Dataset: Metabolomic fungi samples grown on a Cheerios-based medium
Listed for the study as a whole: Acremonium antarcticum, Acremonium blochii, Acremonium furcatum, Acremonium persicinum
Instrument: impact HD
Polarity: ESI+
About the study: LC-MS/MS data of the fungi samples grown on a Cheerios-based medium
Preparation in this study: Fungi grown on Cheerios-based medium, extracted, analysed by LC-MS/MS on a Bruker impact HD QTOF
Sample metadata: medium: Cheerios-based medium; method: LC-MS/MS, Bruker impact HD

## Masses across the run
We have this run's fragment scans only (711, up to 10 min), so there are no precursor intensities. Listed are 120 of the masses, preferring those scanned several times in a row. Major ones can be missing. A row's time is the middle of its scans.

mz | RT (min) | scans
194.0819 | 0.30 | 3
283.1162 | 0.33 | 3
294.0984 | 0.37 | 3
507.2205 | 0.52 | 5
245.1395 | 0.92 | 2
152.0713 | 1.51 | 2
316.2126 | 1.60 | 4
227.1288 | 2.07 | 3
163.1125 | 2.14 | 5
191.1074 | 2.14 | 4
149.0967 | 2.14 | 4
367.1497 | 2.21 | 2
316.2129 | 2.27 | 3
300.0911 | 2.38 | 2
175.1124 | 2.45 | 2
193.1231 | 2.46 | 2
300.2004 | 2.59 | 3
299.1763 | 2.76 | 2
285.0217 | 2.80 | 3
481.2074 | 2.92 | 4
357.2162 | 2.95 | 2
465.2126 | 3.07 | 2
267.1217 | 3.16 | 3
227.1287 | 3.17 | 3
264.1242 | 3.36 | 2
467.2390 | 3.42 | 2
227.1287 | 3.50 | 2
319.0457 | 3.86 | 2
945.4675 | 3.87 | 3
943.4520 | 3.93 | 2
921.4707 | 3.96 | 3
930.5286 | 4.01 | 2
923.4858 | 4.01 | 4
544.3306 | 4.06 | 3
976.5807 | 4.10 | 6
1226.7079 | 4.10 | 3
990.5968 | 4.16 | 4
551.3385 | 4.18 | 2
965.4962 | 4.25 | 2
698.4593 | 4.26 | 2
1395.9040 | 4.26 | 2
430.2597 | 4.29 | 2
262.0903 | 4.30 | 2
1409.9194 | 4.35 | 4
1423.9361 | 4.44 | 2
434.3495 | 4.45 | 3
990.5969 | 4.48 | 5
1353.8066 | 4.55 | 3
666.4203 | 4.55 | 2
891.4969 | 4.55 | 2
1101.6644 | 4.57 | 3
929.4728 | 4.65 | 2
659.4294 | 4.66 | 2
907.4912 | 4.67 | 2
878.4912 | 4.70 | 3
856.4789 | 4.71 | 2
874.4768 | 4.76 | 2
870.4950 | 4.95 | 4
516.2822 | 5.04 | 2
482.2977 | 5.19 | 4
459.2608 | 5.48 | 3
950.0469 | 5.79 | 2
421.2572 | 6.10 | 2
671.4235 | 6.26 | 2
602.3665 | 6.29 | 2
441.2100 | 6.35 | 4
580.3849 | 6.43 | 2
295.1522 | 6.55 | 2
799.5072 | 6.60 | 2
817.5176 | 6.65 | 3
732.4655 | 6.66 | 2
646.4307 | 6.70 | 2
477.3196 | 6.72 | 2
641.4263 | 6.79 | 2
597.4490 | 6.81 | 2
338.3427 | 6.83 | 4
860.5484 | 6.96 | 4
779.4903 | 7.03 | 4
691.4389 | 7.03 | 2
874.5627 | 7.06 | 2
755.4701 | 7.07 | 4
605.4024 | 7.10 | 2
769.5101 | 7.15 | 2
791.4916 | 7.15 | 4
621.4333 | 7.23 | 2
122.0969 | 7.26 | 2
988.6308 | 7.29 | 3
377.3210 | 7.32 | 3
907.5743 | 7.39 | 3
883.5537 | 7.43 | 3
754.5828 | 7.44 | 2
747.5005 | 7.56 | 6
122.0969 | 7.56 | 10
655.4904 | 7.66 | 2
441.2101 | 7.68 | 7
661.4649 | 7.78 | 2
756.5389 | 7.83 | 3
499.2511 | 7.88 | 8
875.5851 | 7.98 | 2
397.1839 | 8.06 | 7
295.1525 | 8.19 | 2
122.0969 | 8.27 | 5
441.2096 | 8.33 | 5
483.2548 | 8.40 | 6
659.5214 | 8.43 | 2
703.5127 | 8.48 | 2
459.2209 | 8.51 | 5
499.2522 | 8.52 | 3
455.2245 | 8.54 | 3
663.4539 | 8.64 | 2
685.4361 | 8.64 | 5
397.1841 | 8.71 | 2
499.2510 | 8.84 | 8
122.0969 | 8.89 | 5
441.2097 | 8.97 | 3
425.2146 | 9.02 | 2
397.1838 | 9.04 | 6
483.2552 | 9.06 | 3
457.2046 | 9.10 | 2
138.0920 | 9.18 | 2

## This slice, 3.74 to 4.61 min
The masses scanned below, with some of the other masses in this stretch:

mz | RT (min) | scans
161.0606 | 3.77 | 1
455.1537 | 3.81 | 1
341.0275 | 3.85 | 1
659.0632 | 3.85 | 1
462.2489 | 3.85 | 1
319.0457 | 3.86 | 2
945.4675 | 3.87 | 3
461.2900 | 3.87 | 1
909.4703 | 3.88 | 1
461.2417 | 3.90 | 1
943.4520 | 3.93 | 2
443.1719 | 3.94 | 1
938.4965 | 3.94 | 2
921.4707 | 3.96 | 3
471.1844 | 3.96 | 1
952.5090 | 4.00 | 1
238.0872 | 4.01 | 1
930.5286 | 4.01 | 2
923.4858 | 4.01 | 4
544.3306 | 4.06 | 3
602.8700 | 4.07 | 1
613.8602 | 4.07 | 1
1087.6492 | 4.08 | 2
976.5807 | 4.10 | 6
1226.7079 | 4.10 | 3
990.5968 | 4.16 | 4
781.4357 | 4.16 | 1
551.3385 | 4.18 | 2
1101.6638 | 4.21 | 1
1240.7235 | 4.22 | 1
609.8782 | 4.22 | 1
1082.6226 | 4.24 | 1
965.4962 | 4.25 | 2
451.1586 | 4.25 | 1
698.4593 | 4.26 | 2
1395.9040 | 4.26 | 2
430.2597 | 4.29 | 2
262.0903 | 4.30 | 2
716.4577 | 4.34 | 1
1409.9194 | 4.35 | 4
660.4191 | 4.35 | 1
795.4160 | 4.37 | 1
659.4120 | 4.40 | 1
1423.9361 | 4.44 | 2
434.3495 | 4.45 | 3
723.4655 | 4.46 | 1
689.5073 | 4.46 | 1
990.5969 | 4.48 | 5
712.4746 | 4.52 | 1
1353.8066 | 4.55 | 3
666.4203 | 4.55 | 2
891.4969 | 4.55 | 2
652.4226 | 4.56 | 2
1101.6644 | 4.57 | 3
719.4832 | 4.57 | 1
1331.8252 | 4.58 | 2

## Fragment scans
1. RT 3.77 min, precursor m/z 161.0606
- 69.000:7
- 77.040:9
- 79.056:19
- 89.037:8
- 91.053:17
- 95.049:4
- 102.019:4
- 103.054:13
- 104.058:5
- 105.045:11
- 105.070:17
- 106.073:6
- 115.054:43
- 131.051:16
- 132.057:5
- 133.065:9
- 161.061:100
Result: The ion is C10H9O2+. This scan alone may not settle the call.

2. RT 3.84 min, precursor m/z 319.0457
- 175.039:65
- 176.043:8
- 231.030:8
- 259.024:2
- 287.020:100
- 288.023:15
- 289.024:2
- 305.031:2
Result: Tentatively Lateropyrone, COC(=O)c1oc(=O)c2c(O)c3c(=O)cc(C)oc3cc2c1O (C15H10O8, [M+H]+). Class: Benzopyrans.
Candidates for C15H10O8 [M+H]+, with the chance of each: Lateropyrone, COC(=O)c1oc(=O)c2c(O)c3c(=O)cc(C)oc3cc2c1O (61%); COC(=O)c1c(C)c2c(=O)cc(O)c3c(O)oc(O)c(c1=O)c32 (25%); none of these (14%)
Peak formulas, by exact mass: 231.030 C12H7O5+ loss of C3H4O3; 175.039 C10H7O3+

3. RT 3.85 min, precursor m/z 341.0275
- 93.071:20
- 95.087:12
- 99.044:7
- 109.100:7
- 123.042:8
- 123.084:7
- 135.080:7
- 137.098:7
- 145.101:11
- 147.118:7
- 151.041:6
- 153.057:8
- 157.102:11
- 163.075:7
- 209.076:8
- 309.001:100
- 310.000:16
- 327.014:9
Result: Comes out with scan 2, and together they fit one molecule, C15H10O8, as [M+H]+ there and [M+Na]+ here. That would make the ion C15H10NaO8+.
Candidates for C15H10O8 [M+Na]+, with the chance of each: Lateropyrone, COC(=O)c1oc(=O)c2c(O)c3c(=O)cc(C)oc3cc2c1O (44%); none of these (56%)
Peak formulas, by exact mass: 327.014 C14H8NaO8+ loss of CH2

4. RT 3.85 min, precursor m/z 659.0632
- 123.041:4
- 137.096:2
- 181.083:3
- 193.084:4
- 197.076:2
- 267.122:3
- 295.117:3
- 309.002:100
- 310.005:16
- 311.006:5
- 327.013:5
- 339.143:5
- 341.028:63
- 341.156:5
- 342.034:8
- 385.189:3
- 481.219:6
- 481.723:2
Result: The ion is C30H20NaO16+.
Peak formulas, by exact mass: 341.028 C15H10NaO8+; 327.013 C14H8NaO8+

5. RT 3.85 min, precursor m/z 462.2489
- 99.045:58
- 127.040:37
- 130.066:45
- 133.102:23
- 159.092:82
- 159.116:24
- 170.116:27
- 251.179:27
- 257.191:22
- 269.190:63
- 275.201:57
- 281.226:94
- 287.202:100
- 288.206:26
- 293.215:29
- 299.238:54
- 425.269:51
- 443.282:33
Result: Small ions: 133.102 C10H13+, 130.066 C9H8N+, 127.040 C6H7O3+, 99.045 C5H7O2+. Possible markers: 130.066 (indole methylene).

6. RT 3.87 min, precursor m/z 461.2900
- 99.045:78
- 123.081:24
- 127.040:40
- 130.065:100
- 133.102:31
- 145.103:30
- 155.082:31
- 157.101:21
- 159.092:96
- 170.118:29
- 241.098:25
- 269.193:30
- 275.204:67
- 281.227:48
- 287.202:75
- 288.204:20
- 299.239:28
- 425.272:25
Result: Best ion formula, uncertain: C27H41O6+. This scan alone may not settle the call. Much of the strong signal is not assigned to this ion.

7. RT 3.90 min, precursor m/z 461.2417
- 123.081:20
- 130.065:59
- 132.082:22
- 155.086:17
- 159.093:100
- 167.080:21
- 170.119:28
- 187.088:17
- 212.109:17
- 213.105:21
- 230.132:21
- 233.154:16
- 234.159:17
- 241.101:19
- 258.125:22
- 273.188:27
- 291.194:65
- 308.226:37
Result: Small ions: 170.119 C9H16NO2+, 159.093 C10H11N2+, 155.086 C12H11+, 132.082 C9H10N+, 130.065 C9H8N+, 123.081 C8H11O+. Possible markers: 159.093 (tryptophan immonium), 130.065 (indole methylene).

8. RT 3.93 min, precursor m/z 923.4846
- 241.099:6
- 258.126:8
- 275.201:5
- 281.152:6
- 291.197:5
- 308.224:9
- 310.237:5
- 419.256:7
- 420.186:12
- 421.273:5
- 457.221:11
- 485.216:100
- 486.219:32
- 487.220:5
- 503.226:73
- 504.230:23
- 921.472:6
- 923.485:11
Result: Tentatively CC(O)CCCC=CC=CC(=O)CCCCCCCC(=O)NC(CCC(N)=O)C(=O)NC1C(O)=NCCC(O)=NC(Cc2c[nH]c3ccccc23)C(O)=NC(CO)C(O)=NCC(=O)OC1C (C46H66N8O12, [M+H]+). Class: Peptidomimetics.
Candidates for C46H66N8O12 [M+H]+, with the chance of each: CC(O)CCCC=CC=CC(=O)CCCCCCCC(=O)NC(CCC(N)=O)C(=O)NC1C(O)=NCCC(O)=NC(Cc2c[nH]c3ccccc23)C(O)=NC(CO)C(O)=NCC(=O)OC1C (64%); none of these (36%)
Peak formulas, by exact mass: 923.485 precursor; 310.237 C14H28N7O+; 308.224 C18H30NO3+; 291.197 C18H27O3+; 275.201 C18H27O2+; 258.126 C14H16N3O2+; 241.099 C14H13N2O2+

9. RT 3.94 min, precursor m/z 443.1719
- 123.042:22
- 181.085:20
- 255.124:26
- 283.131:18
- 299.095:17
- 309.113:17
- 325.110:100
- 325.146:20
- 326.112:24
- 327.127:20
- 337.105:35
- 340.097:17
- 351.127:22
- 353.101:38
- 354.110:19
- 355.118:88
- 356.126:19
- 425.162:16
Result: Best ion formula, uncertain: C24H27O8+.

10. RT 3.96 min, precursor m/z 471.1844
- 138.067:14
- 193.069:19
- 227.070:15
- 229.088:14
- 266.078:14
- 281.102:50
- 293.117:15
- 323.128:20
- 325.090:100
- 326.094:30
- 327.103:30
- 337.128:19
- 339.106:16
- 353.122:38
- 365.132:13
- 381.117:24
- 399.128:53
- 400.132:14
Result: Small ions: 138.067 C6H8N3O+.

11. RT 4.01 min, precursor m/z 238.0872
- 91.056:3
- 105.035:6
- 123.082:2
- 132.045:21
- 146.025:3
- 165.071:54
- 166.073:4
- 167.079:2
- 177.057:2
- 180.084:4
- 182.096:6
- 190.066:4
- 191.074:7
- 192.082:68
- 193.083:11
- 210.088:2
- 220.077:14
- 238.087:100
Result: Tentatively Viridicatin, Oc1nc2ccccc2c(-c2ccccc2)c1O (C15H11NO2, [M+H]+). Class: Quinolines and derivatives.
Candidates for C15H11NO2 [M+H]+, with the chance of each: Viridicatin, Oc1nc2ccccc2c(-c2ccccc2)c1O (65%); 5-hydroxy-3-phenyl-1H-quinolin-2-one, O=c1[nH]c2cccc(O)c2cc1-c1ccccc1 (8%); 3-hydroxy-2-phenyl-1H-quinolin-4-one, O=c1c(O)c(-c2ccccc2)[nH]c2ccccc12 (4%); none of these (23%)
Peak formulas, by exact mass: 238.087 precursor; 220.077 C15H10NO+ loss of H2O; 192.082 C14H10N+ loss of CH2O2; 191.074 C14H9N+•; 190.066 C14H8N+ loss of CH4O2; 165.071 C13H9+ loss of C2H3NO2; 132.045 C8H6NO+

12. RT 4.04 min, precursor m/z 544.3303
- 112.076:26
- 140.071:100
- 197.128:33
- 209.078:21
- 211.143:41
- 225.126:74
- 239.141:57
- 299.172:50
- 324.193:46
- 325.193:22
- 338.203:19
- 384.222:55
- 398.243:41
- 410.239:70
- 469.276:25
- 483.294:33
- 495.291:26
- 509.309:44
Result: Small ions: 140.071 C7H10NO2+, 112.076 C6H10NO+.

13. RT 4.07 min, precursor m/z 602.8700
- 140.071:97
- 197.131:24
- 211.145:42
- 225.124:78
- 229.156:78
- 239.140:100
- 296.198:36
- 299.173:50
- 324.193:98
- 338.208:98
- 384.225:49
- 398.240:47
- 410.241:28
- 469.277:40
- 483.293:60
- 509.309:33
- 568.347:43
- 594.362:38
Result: Small ions: 140.071 C7H10NO2+.

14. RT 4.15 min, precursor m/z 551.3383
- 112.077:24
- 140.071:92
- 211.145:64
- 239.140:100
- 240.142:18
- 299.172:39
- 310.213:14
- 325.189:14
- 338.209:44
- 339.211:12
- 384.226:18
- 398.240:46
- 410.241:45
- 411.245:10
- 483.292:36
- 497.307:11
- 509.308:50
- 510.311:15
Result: Best ion formula, uncertain: C32H48NaO6+. This ion alone may not settle the call.

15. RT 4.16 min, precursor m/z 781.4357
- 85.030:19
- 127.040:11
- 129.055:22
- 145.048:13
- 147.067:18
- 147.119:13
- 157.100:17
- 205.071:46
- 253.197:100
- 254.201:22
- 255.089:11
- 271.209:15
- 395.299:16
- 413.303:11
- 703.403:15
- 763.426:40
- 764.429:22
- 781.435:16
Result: Precursor loses H2O to 763.426. Small ions: 129.055 C6H9O3+, 127.040 C6H7O3+.

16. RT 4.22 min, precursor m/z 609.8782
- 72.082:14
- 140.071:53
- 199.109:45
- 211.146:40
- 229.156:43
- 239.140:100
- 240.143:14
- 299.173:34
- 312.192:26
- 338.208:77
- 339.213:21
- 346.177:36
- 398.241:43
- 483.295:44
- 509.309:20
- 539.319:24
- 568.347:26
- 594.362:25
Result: Small ions: 140.071 C7H10NO2+, 72.082 C4H10N+.

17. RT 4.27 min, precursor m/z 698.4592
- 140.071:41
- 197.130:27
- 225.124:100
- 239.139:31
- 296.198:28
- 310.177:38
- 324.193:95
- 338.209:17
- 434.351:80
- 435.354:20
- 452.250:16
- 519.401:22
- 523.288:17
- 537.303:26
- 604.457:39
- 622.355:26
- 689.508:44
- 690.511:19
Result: Small ions: 140.071 C7H10NO2+.

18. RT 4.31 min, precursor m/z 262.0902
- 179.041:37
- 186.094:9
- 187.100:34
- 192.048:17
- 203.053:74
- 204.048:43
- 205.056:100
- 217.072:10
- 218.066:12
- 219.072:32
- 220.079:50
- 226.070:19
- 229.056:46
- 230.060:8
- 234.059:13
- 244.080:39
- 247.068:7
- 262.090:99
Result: Ion C14H16NO2S+, likely [M+H]+ of C14H15NO2S; structure open.
Peak formulas, by exact mass: 262.090 precursor; 244.080 C14H14NOS+ loss of H2O; 234.059 C12H12NO2S+ loss of C2H4; 229.056 C13H11NOS+•; 226.070 C14H12NS+ loss of 2 H2O; 220.079 C12H14NOS+ loss of C2H2O; 219.072 C12H13NOS+•; 205.056 C11H11NOS+•; 204.048 C11H10NOS+ loss of C3H6O; 203.053 C12H11OS+ loss of C2H5NO; 192.048 C10H10NOS+ loss of C4H6O; 187.100 C12H13NO+•; 179.041 C9H9NOS+•

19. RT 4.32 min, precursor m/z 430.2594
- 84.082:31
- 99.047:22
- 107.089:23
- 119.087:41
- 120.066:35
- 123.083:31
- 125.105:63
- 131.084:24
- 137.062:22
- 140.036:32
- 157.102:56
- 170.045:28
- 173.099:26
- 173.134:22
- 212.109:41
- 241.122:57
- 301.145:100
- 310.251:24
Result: Best ion formula, uncertain: C25H36NO5+.

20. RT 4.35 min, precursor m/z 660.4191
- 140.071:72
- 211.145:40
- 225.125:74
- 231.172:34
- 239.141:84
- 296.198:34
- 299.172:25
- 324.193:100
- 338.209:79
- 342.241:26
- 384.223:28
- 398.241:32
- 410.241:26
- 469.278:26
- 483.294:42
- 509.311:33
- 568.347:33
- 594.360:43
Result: Small ions: 140.071 C7H10NO2+.

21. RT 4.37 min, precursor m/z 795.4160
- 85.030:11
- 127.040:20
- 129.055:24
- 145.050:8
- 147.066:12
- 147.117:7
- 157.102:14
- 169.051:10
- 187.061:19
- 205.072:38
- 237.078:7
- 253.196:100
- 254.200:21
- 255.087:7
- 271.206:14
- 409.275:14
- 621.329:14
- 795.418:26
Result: Small ions: 157.102 C12H13+, 147.117 C11H15+, 147.066 C6H11O4+, 127.040 C6H7O3+.

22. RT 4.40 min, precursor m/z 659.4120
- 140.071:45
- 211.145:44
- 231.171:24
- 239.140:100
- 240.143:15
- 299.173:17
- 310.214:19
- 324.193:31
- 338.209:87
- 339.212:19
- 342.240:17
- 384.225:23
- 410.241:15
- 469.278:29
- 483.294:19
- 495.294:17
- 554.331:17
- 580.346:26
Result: Small ions: 140.071 C7H10NO2+.

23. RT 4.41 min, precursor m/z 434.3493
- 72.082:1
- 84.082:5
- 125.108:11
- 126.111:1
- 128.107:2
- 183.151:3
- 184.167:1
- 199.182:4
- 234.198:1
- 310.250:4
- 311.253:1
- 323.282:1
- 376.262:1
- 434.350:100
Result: Small ions: 125.108 C7H13N2+, 84.082 C5H10N+. Possible markers: 84.082 (lysine or pipecolate immonium).

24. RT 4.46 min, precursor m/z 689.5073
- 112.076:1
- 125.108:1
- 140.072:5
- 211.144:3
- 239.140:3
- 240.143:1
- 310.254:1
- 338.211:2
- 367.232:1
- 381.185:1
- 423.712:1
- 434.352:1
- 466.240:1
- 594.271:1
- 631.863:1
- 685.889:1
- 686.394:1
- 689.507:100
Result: Small ions: 140.072 C7H10NO2+, 125.108 C7H13N2+, 112.076 C6H10NO+.

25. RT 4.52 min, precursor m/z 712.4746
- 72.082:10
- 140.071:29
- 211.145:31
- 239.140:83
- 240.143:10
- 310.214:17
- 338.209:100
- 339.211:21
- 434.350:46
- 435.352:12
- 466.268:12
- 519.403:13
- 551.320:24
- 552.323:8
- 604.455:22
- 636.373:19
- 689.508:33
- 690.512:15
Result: Small ions: 140.071 C7H10NO2+, 72.082 C4H10N+.

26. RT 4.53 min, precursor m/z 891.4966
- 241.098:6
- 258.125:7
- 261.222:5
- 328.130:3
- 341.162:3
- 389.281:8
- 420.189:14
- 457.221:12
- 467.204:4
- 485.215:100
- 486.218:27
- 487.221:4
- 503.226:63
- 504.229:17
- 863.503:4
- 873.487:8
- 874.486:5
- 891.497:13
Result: Ion C46H67N8O10+, likely [M+H]+ of C46H66N8O10; structure open. Class: Peptidomimetics.
Candidates, with the chance of each: CCCCCC=CC=CC(O)CCCCCCCC(=O)NC(CCC(N)=O)C(=O)NC1C(=O)NCCC(=O)NC(Cc2c[nH]c3ccccc23)C(=O)NC(CO)C(=O)NCC(=O)OC1C as [M+H-H2O]+ (19%); CCC=CCC=CCC=CCCCCCCCC(=O)NC(CCC(N)=O)C(=O)NC1C(=O)NCCC(=O)NC(Cc2c[nH]c3ccccc23)C(=O)NC(CO)C(=O)NCC(=O)OC1C as [M+H]+ (in silico) (6%); none of these (75%)
Peak formulas, by exact mass: 891.497 precursor; 863.503 C45H67N8O9+ loss of CO; 503.226 C23H31N6O7+; 389.281 C23H37N2O3+; 261.222 C18H29O+; 258.125 C14H16N3O2+; 241.098 C14H13N2O2+

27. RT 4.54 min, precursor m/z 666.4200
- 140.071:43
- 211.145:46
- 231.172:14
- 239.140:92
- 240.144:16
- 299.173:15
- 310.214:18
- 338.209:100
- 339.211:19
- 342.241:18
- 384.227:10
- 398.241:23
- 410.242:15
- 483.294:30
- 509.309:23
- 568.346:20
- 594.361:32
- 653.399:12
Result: Small ions: 140.071 C7H10NO2+.

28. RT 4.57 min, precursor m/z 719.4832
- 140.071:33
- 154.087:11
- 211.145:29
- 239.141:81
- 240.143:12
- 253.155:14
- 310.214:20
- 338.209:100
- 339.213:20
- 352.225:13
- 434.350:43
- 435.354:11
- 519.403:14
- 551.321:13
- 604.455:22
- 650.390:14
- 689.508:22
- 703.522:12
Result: Small ions: 154.087 C8H12NO2+, 140.071 C7H10NO2+.

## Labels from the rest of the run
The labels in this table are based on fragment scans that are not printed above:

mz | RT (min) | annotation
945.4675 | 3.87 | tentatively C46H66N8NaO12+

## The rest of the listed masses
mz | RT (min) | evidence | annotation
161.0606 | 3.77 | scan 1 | probably C10H9O2+
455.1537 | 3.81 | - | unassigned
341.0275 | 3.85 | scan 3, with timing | probably [M+Na]+ of the molecule that gives 319.0457 (tentatively Lateropyrone)
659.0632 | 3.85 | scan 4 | C30H20NaO16+
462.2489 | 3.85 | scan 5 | unassigned
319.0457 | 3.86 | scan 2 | tentatively Lateropyrone, C15H10O8 [M+H]+
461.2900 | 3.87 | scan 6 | tentatively C27H41O6+ (the spectrum may be mixed)
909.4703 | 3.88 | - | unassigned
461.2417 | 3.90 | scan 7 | unassigned
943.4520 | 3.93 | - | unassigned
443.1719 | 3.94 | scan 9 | tentatively C24H27O8+
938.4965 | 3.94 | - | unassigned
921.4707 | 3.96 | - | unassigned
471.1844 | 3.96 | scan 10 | unassigned
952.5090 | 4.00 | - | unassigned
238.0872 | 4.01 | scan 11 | tentatively Viridicatin, C15H11NO2 [M+H]+
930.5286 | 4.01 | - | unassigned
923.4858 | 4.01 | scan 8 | tentatively CC(O)CCCC=CC=CC(=O)CCCCCCCC(=O)NC(CCC(N)=O)C(=O)NC1C(O)=NCCC(O)=NC(Cc2c[nH]c3ccccc23)C(O)=NC(CO)C(O)=NCC(=O)OC1C, C46H66N8O12 [M+H]+
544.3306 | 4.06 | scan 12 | unassigned
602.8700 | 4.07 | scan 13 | unassigned
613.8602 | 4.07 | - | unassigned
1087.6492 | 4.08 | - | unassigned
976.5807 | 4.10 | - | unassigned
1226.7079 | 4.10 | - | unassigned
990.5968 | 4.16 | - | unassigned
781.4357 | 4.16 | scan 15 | unassigned
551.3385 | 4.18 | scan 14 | tentatively C32H48NaO6+
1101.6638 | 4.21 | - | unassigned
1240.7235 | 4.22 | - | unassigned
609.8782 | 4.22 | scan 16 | unassigned
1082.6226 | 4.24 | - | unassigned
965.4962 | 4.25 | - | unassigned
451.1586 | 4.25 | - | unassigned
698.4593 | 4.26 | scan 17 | unassigned
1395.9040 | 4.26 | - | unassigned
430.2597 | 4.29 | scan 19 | tentatively C25H36NO5+
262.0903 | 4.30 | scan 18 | probably C14H15NO2S [M+H]+
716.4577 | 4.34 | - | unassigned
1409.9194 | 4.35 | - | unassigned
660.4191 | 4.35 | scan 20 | unassigned
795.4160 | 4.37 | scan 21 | unassigned
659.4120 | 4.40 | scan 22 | unassigned
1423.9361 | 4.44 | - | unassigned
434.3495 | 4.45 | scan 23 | unassigned
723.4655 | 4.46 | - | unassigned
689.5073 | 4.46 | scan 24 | unassigned
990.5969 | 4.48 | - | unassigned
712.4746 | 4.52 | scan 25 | unassigned
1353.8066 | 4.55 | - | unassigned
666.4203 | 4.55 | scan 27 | unassigned
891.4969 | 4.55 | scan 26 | probably C46H66N8O10 [M+H]+
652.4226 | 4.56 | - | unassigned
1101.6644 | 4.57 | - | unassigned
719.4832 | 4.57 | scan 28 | unassigned
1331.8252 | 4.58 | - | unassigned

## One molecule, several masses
- At 3.86 min, 2 masses probably come from one molecule, tentatively Lateropyrone (C15H10O8): 319.0457 [M+H]+ and 341.0275 [M+Na]+.